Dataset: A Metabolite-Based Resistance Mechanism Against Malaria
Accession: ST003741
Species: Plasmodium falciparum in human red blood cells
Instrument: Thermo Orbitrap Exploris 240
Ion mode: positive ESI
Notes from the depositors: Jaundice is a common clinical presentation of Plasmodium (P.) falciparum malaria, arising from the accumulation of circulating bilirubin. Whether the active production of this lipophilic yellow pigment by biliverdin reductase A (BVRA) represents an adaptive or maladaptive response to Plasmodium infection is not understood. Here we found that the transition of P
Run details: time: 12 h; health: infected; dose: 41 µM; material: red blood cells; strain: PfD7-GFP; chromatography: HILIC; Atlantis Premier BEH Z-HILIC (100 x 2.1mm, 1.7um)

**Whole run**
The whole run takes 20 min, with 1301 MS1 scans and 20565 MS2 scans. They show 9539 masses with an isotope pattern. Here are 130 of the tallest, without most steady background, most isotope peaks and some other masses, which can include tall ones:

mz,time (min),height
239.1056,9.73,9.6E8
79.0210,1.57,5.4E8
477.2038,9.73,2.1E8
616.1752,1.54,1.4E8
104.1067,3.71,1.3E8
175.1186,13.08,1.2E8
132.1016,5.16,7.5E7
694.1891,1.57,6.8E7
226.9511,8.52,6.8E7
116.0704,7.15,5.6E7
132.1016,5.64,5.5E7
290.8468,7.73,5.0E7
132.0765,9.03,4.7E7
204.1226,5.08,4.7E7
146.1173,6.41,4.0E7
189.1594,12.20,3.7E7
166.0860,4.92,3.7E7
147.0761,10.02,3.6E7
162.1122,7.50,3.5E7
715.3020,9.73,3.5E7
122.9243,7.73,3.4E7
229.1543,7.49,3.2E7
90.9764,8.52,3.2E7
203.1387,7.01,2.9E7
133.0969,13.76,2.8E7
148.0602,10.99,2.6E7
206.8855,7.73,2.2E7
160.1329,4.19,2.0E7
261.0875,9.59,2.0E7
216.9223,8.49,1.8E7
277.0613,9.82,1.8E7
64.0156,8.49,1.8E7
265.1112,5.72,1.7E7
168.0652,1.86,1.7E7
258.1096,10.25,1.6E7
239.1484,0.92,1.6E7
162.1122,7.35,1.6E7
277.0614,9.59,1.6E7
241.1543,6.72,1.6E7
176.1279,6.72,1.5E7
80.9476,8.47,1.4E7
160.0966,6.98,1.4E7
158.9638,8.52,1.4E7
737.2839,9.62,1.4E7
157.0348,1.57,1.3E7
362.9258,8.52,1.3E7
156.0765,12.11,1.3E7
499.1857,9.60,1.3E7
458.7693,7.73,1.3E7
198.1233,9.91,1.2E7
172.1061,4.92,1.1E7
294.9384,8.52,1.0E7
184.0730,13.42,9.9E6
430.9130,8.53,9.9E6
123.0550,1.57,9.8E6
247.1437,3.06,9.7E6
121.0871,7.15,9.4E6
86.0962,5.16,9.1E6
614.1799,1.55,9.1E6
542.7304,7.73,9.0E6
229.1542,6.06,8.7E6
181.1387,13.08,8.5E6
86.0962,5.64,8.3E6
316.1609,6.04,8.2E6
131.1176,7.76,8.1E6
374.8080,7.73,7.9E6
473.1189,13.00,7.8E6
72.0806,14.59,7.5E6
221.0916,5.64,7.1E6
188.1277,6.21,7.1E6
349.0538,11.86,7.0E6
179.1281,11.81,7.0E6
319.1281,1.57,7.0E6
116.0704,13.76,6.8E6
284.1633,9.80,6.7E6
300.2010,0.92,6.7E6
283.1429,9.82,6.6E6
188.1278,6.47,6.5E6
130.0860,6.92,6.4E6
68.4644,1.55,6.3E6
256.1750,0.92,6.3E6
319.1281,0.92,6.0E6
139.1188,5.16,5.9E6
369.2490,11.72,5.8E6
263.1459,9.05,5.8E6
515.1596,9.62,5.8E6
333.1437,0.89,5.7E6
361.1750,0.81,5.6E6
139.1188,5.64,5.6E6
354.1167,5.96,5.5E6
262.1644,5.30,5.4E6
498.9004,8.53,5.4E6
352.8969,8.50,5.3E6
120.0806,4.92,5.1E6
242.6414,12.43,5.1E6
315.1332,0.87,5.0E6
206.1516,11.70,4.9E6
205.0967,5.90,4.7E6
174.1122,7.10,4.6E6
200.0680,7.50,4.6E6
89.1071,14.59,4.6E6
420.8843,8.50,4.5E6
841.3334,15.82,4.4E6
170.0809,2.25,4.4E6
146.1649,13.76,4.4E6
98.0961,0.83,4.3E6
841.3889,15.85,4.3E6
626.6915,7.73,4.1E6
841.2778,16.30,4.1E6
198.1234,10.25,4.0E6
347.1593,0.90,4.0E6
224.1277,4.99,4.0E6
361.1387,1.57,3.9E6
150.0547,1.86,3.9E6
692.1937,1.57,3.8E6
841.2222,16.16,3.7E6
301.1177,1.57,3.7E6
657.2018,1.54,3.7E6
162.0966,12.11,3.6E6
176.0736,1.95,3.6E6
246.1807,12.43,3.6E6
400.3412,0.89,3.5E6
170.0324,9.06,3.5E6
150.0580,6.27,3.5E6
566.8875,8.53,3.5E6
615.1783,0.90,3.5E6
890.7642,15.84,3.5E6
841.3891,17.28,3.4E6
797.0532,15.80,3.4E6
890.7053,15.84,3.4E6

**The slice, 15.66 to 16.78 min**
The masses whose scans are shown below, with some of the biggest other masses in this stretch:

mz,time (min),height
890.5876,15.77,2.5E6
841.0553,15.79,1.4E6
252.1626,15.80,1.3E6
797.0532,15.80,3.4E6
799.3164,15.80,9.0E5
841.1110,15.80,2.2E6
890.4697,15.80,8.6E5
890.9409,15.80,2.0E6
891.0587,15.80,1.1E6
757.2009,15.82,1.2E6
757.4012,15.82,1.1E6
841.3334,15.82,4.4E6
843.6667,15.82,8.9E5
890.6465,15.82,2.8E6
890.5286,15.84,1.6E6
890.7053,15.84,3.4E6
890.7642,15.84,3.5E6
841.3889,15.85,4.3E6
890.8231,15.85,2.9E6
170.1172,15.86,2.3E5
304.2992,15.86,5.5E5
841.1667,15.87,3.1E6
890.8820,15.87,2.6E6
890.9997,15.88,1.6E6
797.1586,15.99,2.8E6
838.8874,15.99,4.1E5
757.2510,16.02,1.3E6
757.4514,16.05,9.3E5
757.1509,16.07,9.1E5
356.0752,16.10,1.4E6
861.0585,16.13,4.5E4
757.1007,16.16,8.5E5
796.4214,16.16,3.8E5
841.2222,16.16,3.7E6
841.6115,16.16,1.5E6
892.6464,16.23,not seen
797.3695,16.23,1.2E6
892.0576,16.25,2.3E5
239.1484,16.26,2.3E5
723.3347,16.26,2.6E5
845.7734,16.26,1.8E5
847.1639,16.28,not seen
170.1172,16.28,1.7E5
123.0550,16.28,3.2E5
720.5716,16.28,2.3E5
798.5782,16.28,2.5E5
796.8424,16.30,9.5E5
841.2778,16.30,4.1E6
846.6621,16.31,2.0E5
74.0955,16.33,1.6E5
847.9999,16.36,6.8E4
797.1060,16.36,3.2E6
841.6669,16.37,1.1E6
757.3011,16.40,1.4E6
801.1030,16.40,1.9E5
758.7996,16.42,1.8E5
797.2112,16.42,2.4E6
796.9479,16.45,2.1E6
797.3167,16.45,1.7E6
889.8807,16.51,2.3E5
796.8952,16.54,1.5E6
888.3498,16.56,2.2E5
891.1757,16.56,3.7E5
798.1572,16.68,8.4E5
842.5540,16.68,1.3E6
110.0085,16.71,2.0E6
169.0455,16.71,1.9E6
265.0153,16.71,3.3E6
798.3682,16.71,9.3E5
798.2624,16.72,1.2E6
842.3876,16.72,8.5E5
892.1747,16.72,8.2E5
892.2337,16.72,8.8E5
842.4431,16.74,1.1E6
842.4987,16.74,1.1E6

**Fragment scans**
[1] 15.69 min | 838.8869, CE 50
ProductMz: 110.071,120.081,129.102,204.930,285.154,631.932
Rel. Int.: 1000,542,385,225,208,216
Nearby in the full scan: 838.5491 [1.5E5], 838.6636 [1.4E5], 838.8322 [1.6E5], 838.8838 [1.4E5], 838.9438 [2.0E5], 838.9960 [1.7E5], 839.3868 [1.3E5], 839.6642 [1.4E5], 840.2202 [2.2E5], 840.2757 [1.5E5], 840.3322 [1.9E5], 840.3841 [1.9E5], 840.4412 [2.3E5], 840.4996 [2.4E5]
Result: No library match. No confident formula. Low-mass fragments fit 129.102 C6H13N2O+, 110.071 C5H8N3+. Often a marker: 110.071 (histidine immonium); isomers are possible. The spectrum may be mixed.

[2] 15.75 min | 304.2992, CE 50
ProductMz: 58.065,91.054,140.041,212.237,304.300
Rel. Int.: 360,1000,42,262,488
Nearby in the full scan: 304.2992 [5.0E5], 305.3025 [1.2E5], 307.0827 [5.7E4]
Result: Benzododecinium, CCCCCCCCCCCC[N+](C)(C)Cc1ccccc1 or a close isomer (C21H38N, [M]+). Likely class: Benzene and substituted derivatives.
Assigned peaks:
- 304.300 C21H38N+ (precursor)
- 212.237 C14H30N+
- 91.054 C7H7+
- 58.065 C3H8N+

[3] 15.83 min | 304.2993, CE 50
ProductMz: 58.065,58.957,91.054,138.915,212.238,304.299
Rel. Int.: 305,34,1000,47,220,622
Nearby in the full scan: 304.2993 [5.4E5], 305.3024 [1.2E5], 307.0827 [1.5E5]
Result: Benzododecinium, CCCCCCCCCCCC[N+](C)(C)Cc1ccccc1 or a close isomer (C21H38N, [M]+). Likely class: Benzene and substituted derivatives.
Assigned peaks:
- 304.299 C21H38N+ (precursor)
- 212.238 C14H30N+
- 91.054 C7H7+
- 58.065 C3H8N+

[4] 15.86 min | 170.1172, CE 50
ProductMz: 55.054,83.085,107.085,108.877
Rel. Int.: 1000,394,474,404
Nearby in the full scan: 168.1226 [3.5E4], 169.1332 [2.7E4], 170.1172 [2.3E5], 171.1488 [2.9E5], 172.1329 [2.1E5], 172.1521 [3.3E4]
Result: The ion is C9H16NO2+.
Assigned peaks:
- 107.085 C8H11+
- 83.085 C6H11+
- 55.054 C4H7+

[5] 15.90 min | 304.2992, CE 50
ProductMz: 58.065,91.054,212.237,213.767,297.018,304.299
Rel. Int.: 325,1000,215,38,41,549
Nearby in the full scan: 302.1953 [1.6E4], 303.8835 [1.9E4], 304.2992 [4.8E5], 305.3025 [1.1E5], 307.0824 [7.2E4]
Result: The ion is C21H38N+. Likely class: Benzene and substituted derivatives.
Assigned peaks:
- 304.299 C21H38N+ (precursor)
- 212.237 C14H30N+
- 91.054 C7H7+
- 58.065 C3H8N+

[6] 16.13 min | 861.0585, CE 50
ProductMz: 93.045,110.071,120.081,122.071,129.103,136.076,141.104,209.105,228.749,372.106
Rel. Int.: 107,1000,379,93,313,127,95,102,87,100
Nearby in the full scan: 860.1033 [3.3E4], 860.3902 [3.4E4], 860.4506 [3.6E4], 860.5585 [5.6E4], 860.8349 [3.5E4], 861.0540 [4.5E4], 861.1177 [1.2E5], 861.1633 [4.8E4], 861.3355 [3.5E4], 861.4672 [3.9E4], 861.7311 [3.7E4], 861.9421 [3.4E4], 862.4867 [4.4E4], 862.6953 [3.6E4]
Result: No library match. No confident formula. Low-mass fragments fit 136.076 C8H10NO+, 129.103 C6H13N2O+, 122.071 C6H8N3+, 120.081 C8H10N+, 110.071 C5H8N3+, 93.045 C5H5N2+. Often a marker: 120.081 (phenylalanine immonium), 110.071 (histidine immonium); isomers are possible. The spectrum may be mixed.

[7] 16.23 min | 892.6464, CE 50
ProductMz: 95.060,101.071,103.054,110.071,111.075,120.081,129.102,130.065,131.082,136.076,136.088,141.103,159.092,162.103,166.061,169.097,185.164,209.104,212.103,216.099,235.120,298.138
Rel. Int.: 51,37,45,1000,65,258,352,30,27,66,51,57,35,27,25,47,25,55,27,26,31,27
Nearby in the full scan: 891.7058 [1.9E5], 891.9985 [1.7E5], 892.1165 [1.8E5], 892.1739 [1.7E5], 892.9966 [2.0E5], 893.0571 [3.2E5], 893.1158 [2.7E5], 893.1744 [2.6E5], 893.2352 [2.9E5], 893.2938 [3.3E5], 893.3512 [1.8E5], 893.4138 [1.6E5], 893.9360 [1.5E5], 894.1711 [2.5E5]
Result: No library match. No confident formula. Low-mass fragments fit 136.076 C8H10NO+, 129.102 C6H13N2O+, 120.081 C8H10N+, 110.071 C5H8N3+, 95.060 C5H7N2+. Often a marker: 120.081 (phenylalanine immonium), 110.071 (histidine immonium); isomers are possible.

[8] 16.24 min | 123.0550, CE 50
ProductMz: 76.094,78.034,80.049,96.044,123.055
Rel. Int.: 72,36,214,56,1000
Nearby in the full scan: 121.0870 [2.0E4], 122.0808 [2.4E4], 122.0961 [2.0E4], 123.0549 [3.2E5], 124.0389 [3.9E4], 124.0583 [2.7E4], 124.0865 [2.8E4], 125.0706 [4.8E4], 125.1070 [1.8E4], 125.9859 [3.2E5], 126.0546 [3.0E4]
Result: C6H7N2O+; most likely C6H6N2O as [M+H]+. No structure assigned.
Candidates for C6H6N2O [M+H]+, with the chance of each:
- 0.48 Nicotinamide, NC(=O)c1cccnc1
- 0.16 Isonicotinamide, NC(=O)c1ccncc1
- 0.36 other
Assigned peaks:
- 123.055 C6H7N2O+ (precursor)
- 96.044 C5H6NO+
- 80.049 C5H6N+
- 78.034 C5H4N+

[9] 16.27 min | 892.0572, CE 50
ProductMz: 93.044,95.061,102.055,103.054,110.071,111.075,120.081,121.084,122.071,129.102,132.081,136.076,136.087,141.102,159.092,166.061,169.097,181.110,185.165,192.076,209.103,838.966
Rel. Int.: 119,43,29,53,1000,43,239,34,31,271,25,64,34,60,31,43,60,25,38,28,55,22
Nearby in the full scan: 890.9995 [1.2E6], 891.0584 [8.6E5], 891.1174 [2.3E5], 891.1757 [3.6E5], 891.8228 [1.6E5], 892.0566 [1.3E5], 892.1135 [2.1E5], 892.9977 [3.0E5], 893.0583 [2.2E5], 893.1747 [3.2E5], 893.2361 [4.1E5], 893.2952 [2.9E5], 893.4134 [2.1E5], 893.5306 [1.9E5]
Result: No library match. No confident formula. Low-mass fragments fit 169.097 C8H13N2O2+, 141.102 C7H13N2O+, 136.076 C8H10NO+, 129.102 C6H13N2O+, 120.081 C8H10N+, 110.071 C5H8N3+, 103.054 C8H7+, 93.044 C5H5N2+. Often a marker: 120.081 (phenylalanine immonium), 110.071 (histidine immonium); isomers are possible. The spectrum may be mixed.

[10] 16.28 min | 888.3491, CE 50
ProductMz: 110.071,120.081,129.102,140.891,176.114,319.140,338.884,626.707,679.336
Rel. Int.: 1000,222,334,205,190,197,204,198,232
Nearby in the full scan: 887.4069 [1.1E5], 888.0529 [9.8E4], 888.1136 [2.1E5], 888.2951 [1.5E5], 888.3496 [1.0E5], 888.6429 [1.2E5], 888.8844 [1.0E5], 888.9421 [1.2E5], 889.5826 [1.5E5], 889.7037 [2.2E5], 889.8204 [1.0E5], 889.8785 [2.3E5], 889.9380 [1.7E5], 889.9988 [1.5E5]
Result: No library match. No confident formula. Low-mass fragments fit 129.102 C6H13N2O+, 120.081 C8H10N+, 110.071 C5H8N3+. Often a marker: 120.081 (phenylalanine immonium), 110.071 (histidine immonium); isomers are possible. The spectrum may be mixed.

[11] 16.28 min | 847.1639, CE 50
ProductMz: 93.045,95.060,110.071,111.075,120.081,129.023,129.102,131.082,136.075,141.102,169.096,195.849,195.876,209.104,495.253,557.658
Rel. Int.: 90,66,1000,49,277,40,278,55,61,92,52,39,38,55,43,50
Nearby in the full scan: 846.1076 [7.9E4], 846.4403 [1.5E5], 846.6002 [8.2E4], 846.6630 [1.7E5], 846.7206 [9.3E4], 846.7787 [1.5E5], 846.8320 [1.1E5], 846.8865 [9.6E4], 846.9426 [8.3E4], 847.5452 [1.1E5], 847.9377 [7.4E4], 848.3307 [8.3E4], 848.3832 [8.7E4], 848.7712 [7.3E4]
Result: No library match. No confident formula. Low-mass fragments fit 141.102 C7H13N2O+, 136.075 C8H10NO+, 129.102 C6H13N2O+, 120.081 C8H10N+, 110.071 C5H8N3+, 95.060 C5H7N2+, 93.045 C5H5N2+. Often a marker: 120.081 (phenylalanine immonium), 110.071 (histidine immonium); isomers are possible.

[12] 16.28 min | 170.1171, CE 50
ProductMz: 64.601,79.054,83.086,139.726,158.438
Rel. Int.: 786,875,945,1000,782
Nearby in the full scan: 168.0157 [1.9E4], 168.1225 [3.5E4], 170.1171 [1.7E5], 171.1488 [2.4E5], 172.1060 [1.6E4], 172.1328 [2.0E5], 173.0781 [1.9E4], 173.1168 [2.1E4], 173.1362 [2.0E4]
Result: The ion is C9H16NO2+. Much of the strong signal is not assigned to this ion.

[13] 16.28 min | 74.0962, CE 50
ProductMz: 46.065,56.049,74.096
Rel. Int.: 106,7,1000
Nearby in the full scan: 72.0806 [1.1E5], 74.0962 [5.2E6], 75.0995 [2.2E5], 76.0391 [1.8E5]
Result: The ion is C4H12N+. Likely class: Organonitrogen compounds. May be an in-source fragment.
Assigned peaks:
- 74.096 C4H12N+ (precursor)
- 46.065 C2H8N+

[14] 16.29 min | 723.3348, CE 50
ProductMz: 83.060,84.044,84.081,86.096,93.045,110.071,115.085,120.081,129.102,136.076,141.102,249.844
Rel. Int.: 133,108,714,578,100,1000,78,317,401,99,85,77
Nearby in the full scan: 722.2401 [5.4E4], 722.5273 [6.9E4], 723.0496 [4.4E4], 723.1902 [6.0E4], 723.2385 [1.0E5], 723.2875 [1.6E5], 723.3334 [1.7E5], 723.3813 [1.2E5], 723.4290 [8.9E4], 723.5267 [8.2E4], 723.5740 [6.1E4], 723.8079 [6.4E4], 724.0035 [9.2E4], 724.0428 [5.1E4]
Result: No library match. No confident formula. Low-mass fragments fit 141.102 C7H13N2O+, 136.076 C8H10NO+, 129.102 C6H13N2O+, 120.081 C8H10N+, 110.071 C5H8N3+, 93.045 C5H5N2+, 86.096 C5H12N+, 84.081 C5H10N+, 84.044 C4H6NO+, 83.060 C4H7N2+. Often a marker: 120.081 (phenylalanine immonium), 110.071 (histidine immonium), 86.096 (leucine or isoleucine immonium); isomers are possible. The spectrum may be mixed.

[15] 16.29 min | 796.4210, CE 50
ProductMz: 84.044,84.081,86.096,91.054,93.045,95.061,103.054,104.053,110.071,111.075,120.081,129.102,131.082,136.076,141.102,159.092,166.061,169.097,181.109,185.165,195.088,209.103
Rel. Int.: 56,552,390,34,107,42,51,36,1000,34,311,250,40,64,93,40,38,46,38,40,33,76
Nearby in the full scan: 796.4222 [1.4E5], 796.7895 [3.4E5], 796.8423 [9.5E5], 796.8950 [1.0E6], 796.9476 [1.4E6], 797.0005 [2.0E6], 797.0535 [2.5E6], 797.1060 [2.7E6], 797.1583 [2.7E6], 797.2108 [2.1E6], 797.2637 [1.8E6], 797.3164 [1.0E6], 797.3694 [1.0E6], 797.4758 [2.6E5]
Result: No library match. No confident formula. Low-mass fragments fit 141.102 C7H13N2O+, 136.076 C8H10NO+, 129.102 C6H13N2O+, 120.081 C8H10N+, 110.071 C5H8N3+, 103.054 C8H7+, 93.045 C5H5N2+, 86.096 C5H12N+, 84.081 C5H10N+, 84.044 C4H6NO+. Often a marker: 120.081 (phenylalanine immonium), 110.071 (histidine immonium), 86.096 (leucine or isoleucine immonium); isomers are possible. The spectrum may be mixed.

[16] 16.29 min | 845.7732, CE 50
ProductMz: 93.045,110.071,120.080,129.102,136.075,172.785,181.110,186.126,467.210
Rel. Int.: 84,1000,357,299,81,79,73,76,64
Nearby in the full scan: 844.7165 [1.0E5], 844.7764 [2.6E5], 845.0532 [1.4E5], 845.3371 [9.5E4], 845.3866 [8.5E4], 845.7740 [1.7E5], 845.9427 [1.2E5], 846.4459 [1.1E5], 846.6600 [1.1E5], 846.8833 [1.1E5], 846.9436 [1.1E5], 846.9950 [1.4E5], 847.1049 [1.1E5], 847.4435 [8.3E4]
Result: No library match. No confident formula. Low-mass fragments fit 136.075 C8H10NO+, 129.102 C6H13N2O+, 120.080 C8H10N+, 110.071 C5H8N3+, 93.045 C5H5N2+. Often a marker: 120.080 (phenylalanine immonium), 110.071 (histidine immonium); isomers are possible. The spectrum may be mixed.

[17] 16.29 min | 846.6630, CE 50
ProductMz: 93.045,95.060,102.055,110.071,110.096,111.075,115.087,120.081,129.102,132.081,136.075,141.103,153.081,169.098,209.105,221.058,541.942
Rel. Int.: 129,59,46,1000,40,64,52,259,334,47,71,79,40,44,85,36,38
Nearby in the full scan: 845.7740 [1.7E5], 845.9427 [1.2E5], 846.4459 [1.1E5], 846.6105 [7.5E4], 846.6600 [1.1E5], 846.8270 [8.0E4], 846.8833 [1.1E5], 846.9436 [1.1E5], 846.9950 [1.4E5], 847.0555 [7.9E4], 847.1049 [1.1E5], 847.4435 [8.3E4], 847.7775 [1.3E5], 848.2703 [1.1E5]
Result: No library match. No confident formula. Low-mass fragments fit 141.103 C7H13N2O+, 136.075 C8H10NO+, 129.102 C6H13N2O+, 120.081 C8H10N+, 110.071 C5H8N3+, 95.060 C5H7N2+, 93.045 C5H5N2+. Often a marker: 120.081 (phenylalanine immonium), 110.071 (histidine immonium); isomers are possible. The spectrum may be mixed.

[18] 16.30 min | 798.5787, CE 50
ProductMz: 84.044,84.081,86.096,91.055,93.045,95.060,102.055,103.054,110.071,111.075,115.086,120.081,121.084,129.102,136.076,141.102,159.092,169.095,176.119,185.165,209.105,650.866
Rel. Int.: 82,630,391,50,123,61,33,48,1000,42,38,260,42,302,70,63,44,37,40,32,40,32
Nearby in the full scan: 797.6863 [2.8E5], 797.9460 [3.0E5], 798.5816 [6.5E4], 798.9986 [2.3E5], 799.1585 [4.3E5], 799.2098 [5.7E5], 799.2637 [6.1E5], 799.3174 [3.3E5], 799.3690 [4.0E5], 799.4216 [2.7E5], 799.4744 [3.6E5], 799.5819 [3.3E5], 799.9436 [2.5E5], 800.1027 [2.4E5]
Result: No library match. No confident formula. Low-mass fragments fit 141.102 C7H13N2O+, 129.102 C6H13N2O+, 120.081 C8H10N+, 110.071 C5H8N3+, 95.060 C5H7N2+, 93.045 C5H5N2+, 86.096 C5H12N+, 84.081 C5H10N+, 84.044 C4H6NO+. Often a marker: 120.081 (phenylalanine immonium), 110.071 (histidine immonium), 86.096 (leucine or isoleucine immonium); isomers are possible. The spectrum may be mixed.

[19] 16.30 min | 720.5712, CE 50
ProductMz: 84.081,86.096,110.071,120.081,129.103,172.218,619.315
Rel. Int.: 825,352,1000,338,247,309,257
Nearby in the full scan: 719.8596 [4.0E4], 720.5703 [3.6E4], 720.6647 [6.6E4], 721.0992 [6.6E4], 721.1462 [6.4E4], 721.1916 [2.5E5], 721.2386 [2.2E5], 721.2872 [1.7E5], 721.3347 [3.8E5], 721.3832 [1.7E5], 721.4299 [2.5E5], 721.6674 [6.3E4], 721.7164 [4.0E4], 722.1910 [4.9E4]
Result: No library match. No confident formula. Low-mass fragments fit 120.081 C8H10N+, 110.071 C5H8N3+, 86.096 C5H12N+, 84.081 C5H10N+. Often a marker: 120.081 (phenylalanine immonium), 110.071 (histidine immonium), 86.096 (leucine or isoleucine immonium); isomers are possible. The spectrum may be mixed.

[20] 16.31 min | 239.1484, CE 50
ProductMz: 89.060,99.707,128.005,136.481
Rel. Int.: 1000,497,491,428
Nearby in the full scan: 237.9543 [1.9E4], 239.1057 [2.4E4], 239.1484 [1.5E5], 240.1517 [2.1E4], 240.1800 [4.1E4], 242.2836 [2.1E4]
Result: The ion is C10H23O6+. A better scan would help confirm this.

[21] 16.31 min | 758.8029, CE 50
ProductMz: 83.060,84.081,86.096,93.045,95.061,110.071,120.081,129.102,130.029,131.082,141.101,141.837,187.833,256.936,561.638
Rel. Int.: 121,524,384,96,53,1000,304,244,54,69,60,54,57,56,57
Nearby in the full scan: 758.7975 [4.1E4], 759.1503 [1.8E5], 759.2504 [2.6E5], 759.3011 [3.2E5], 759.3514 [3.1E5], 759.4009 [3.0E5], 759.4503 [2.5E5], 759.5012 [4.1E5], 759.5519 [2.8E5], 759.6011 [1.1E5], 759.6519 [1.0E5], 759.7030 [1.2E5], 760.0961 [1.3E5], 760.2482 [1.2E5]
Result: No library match. No confident formula. Low-mass fragments fit 129.102 C6H13N2O+, 120.081 C8H10N+, 110.071 C5H8N3+, 93.045 C5H5N2+, 86.096 C5H12N+, 84.081 C5H10N+, 83.060 C4H7N2+. Often a marker: 120.081 (phenylalanine immonium), 110.071 (histidine immonium), 86.096 (leucine or isoleucine immonium); isomers are possible. The spectrum may be mixed.

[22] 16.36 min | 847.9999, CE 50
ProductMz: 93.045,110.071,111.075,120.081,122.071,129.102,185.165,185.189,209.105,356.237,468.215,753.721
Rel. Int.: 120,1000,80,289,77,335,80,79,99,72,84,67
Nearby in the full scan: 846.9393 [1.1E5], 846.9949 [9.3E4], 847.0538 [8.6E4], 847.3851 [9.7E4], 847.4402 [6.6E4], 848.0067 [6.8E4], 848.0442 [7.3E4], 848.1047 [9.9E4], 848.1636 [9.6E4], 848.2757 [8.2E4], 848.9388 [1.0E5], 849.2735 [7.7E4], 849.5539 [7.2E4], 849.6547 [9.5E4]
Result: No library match. No confident formula. Low-mass fragments fit 129.102 C6H13N2O+, 120.081 C8H10N+, 110.071 C5H8N3+, 93.045 C5H5N2+. Often a marker: 120.081 (phenylalanine immonium), 110.071 (histidine immonium); isomers are possible. The spectrum may be mixed.

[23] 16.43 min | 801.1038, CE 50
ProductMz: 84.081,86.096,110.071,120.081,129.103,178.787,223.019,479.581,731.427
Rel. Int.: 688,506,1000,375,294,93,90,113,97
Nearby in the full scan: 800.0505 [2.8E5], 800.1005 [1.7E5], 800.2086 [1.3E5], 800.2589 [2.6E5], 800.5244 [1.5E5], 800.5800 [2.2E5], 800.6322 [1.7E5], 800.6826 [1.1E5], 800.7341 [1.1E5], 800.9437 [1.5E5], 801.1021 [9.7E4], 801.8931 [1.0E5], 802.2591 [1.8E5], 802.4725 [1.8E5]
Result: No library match. No confident formula. Low-mass fragments fit 129.103 C6H13N2O+, 120.081 C8H10N+, 110.071 C5H8N3+, 86.096 C5H12N+, 84.081 C5H10N+. Often a marker: 120.081 (phenylalanine immonium), 110.071 (histidine immonium), 86.096 (leucine or isoleucine immonium); isomers are possible. The spectrum may be mixed.

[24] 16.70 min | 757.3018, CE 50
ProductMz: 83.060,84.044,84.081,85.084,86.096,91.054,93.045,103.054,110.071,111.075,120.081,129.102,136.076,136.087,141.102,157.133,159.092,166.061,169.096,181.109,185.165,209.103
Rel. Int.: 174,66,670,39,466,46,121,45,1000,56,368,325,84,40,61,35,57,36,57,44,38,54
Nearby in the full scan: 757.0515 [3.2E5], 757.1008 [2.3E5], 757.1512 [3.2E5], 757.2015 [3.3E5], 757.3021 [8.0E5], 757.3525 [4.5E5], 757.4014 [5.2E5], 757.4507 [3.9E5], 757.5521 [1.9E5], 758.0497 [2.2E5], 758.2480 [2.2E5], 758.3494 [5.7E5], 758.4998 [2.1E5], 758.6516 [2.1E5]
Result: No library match. No confident formula. Low-mass fragments fit 159.092 C10H11N2+, 141.102 C7H13N2O+, 136.076 C8H10NO+, 129.102 C6H13N2O+, 120.081 C8H10N+, 110.071 C5H8N3+, 93.045 C5H5N2+, 86.096 C5H12N+, 84.081 C5H10N+, 84.044 C4H6NO+, 83.060 C4H7N2+. Often a marker: 120.081 (phenylalanine immonium), 110.071 (histidine immonium), 86.096 (leucine or isoleucine immonium); isomers are possible. The spectrum may be mixed.

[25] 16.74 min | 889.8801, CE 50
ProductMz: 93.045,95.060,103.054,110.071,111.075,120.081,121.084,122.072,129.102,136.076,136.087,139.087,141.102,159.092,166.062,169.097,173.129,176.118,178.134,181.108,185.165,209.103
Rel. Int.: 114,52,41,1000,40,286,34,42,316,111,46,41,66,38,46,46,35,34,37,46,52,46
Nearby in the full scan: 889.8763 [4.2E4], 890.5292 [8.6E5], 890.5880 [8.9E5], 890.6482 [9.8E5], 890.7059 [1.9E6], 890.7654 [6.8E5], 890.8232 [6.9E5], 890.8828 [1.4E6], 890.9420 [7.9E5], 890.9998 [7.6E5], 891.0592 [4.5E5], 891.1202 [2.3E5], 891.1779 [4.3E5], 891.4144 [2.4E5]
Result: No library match. No confident formula. Low-mass fragments fit 141.102 C7H13N2O+, 136.076 C8H10NO+, 129.102 C6H13N2O+, 120.081 C8H10N+, 110.071 C5H8N3+, 95.060 C5H7N2+, 93.045 C5H5N2+. Often a marker: 120.081 (phenylalanine immonium), 110.071 (histidine immonium); isomers are possible. The spectrum may be mixed.

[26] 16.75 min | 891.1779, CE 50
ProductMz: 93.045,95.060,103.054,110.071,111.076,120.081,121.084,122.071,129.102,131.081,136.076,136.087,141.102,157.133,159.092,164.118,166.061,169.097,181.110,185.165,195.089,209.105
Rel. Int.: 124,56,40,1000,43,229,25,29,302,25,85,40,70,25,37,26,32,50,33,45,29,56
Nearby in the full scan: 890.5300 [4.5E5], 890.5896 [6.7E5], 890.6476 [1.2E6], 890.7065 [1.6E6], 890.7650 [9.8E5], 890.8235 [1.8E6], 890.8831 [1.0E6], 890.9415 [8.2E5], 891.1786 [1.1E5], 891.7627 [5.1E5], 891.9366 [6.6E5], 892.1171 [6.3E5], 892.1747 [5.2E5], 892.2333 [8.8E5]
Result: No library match. No confident formula. Low-mass fragments fit 141.102 C7H13N2O+, 136.076 C8H10NO+, 129.102 C6H13N2O+, 120.081 C8H10N+, 110.071 C5H8N3+, 95.060 C5H7N2+, 93.045 C5H5N2+. Often a marker: 120.081 (phenylalanine immonium), 110.071 (histidine immonium); isomers are possible. The spectrum may be mixed.

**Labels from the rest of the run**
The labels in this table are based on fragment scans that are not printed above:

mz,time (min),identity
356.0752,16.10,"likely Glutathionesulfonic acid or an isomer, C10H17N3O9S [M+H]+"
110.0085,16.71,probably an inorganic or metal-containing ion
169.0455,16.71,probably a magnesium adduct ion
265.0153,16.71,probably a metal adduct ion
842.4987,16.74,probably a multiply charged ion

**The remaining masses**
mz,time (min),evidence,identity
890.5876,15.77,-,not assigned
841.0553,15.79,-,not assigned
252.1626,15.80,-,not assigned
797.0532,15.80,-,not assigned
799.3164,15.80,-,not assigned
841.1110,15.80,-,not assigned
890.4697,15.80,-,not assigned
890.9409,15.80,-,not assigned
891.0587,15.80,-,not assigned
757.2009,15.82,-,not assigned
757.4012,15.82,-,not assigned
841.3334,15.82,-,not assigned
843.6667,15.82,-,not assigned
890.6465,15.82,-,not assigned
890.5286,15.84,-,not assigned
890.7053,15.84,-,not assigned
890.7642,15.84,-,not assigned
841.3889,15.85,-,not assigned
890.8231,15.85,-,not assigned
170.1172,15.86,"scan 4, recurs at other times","C9H16NO2+ (perhaps background, or a peak's tail)"
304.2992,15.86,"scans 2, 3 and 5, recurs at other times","Benzododecinium or an isomer, C21H38N [M]+, usually a lab contaminant (perhaps background, or a peak's tail)"
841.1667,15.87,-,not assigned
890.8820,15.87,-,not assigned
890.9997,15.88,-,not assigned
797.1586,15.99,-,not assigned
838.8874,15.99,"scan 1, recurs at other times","not assigned (perhaps background, or a peak's tail)"
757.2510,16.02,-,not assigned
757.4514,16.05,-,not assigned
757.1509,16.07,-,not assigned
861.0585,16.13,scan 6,not assigned
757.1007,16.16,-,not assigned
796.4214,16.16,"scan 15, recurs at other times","not assigned (perhaps background, or a peak's tail)"
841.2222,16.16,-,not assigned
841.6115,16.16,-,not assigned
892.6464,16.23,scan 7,not assigned
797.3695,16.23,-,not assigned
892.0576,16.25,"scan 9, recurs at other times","not assigned (perhaps background, or a peak's tail)"
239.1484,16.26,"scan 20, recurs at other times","probably C10H23O6+ (perhaps background, or a peak's tail)"
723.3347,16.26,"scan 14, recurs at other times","not assigned (perhaps background, or a peak's tail)"
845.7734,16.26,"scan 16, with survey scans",probably an isotope peak of 843.7779
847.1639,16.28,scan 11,not assigned
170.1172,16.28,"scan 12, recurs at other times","probably C9H16NO2+ (the spectrum may be mixed) (perhaps background, or a peak's tail)"
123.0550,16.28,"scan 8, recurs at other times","probably C6H6N2O [M+H]+ (perhaps background, or a peak's tail)"
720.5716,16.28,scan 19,not assigned
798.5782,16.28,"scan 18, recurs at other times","not assigned (perhaps background, or a peak's tail)"
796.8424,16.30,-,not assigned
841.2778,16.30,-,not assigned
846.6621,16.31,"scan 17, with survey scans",probably an isotope peak of 846.1637
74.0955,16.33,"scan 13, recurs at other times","C4H12N+ (perhaps background, or a peak's tail)"
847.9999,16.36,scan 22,not assigned
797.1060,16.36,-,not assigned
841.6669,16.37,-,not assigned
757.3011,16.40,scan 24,not assigned
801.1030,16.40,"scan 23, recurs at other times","not assigned (perhaps background, or a peak's tail)"
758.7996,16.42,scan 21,not assigned
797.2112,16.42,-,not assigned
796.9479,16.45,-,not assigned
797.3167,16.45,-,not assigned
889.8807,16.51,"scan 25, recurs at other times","not assigned (perhaps background, or a peak's tail)"
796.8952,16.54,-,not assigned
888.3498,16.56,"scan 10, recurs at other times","not assigned (perhaps background, or a peak's tail)"
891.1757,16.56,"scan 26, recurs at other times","not assigned (perhaps background, or a peak's tail)"
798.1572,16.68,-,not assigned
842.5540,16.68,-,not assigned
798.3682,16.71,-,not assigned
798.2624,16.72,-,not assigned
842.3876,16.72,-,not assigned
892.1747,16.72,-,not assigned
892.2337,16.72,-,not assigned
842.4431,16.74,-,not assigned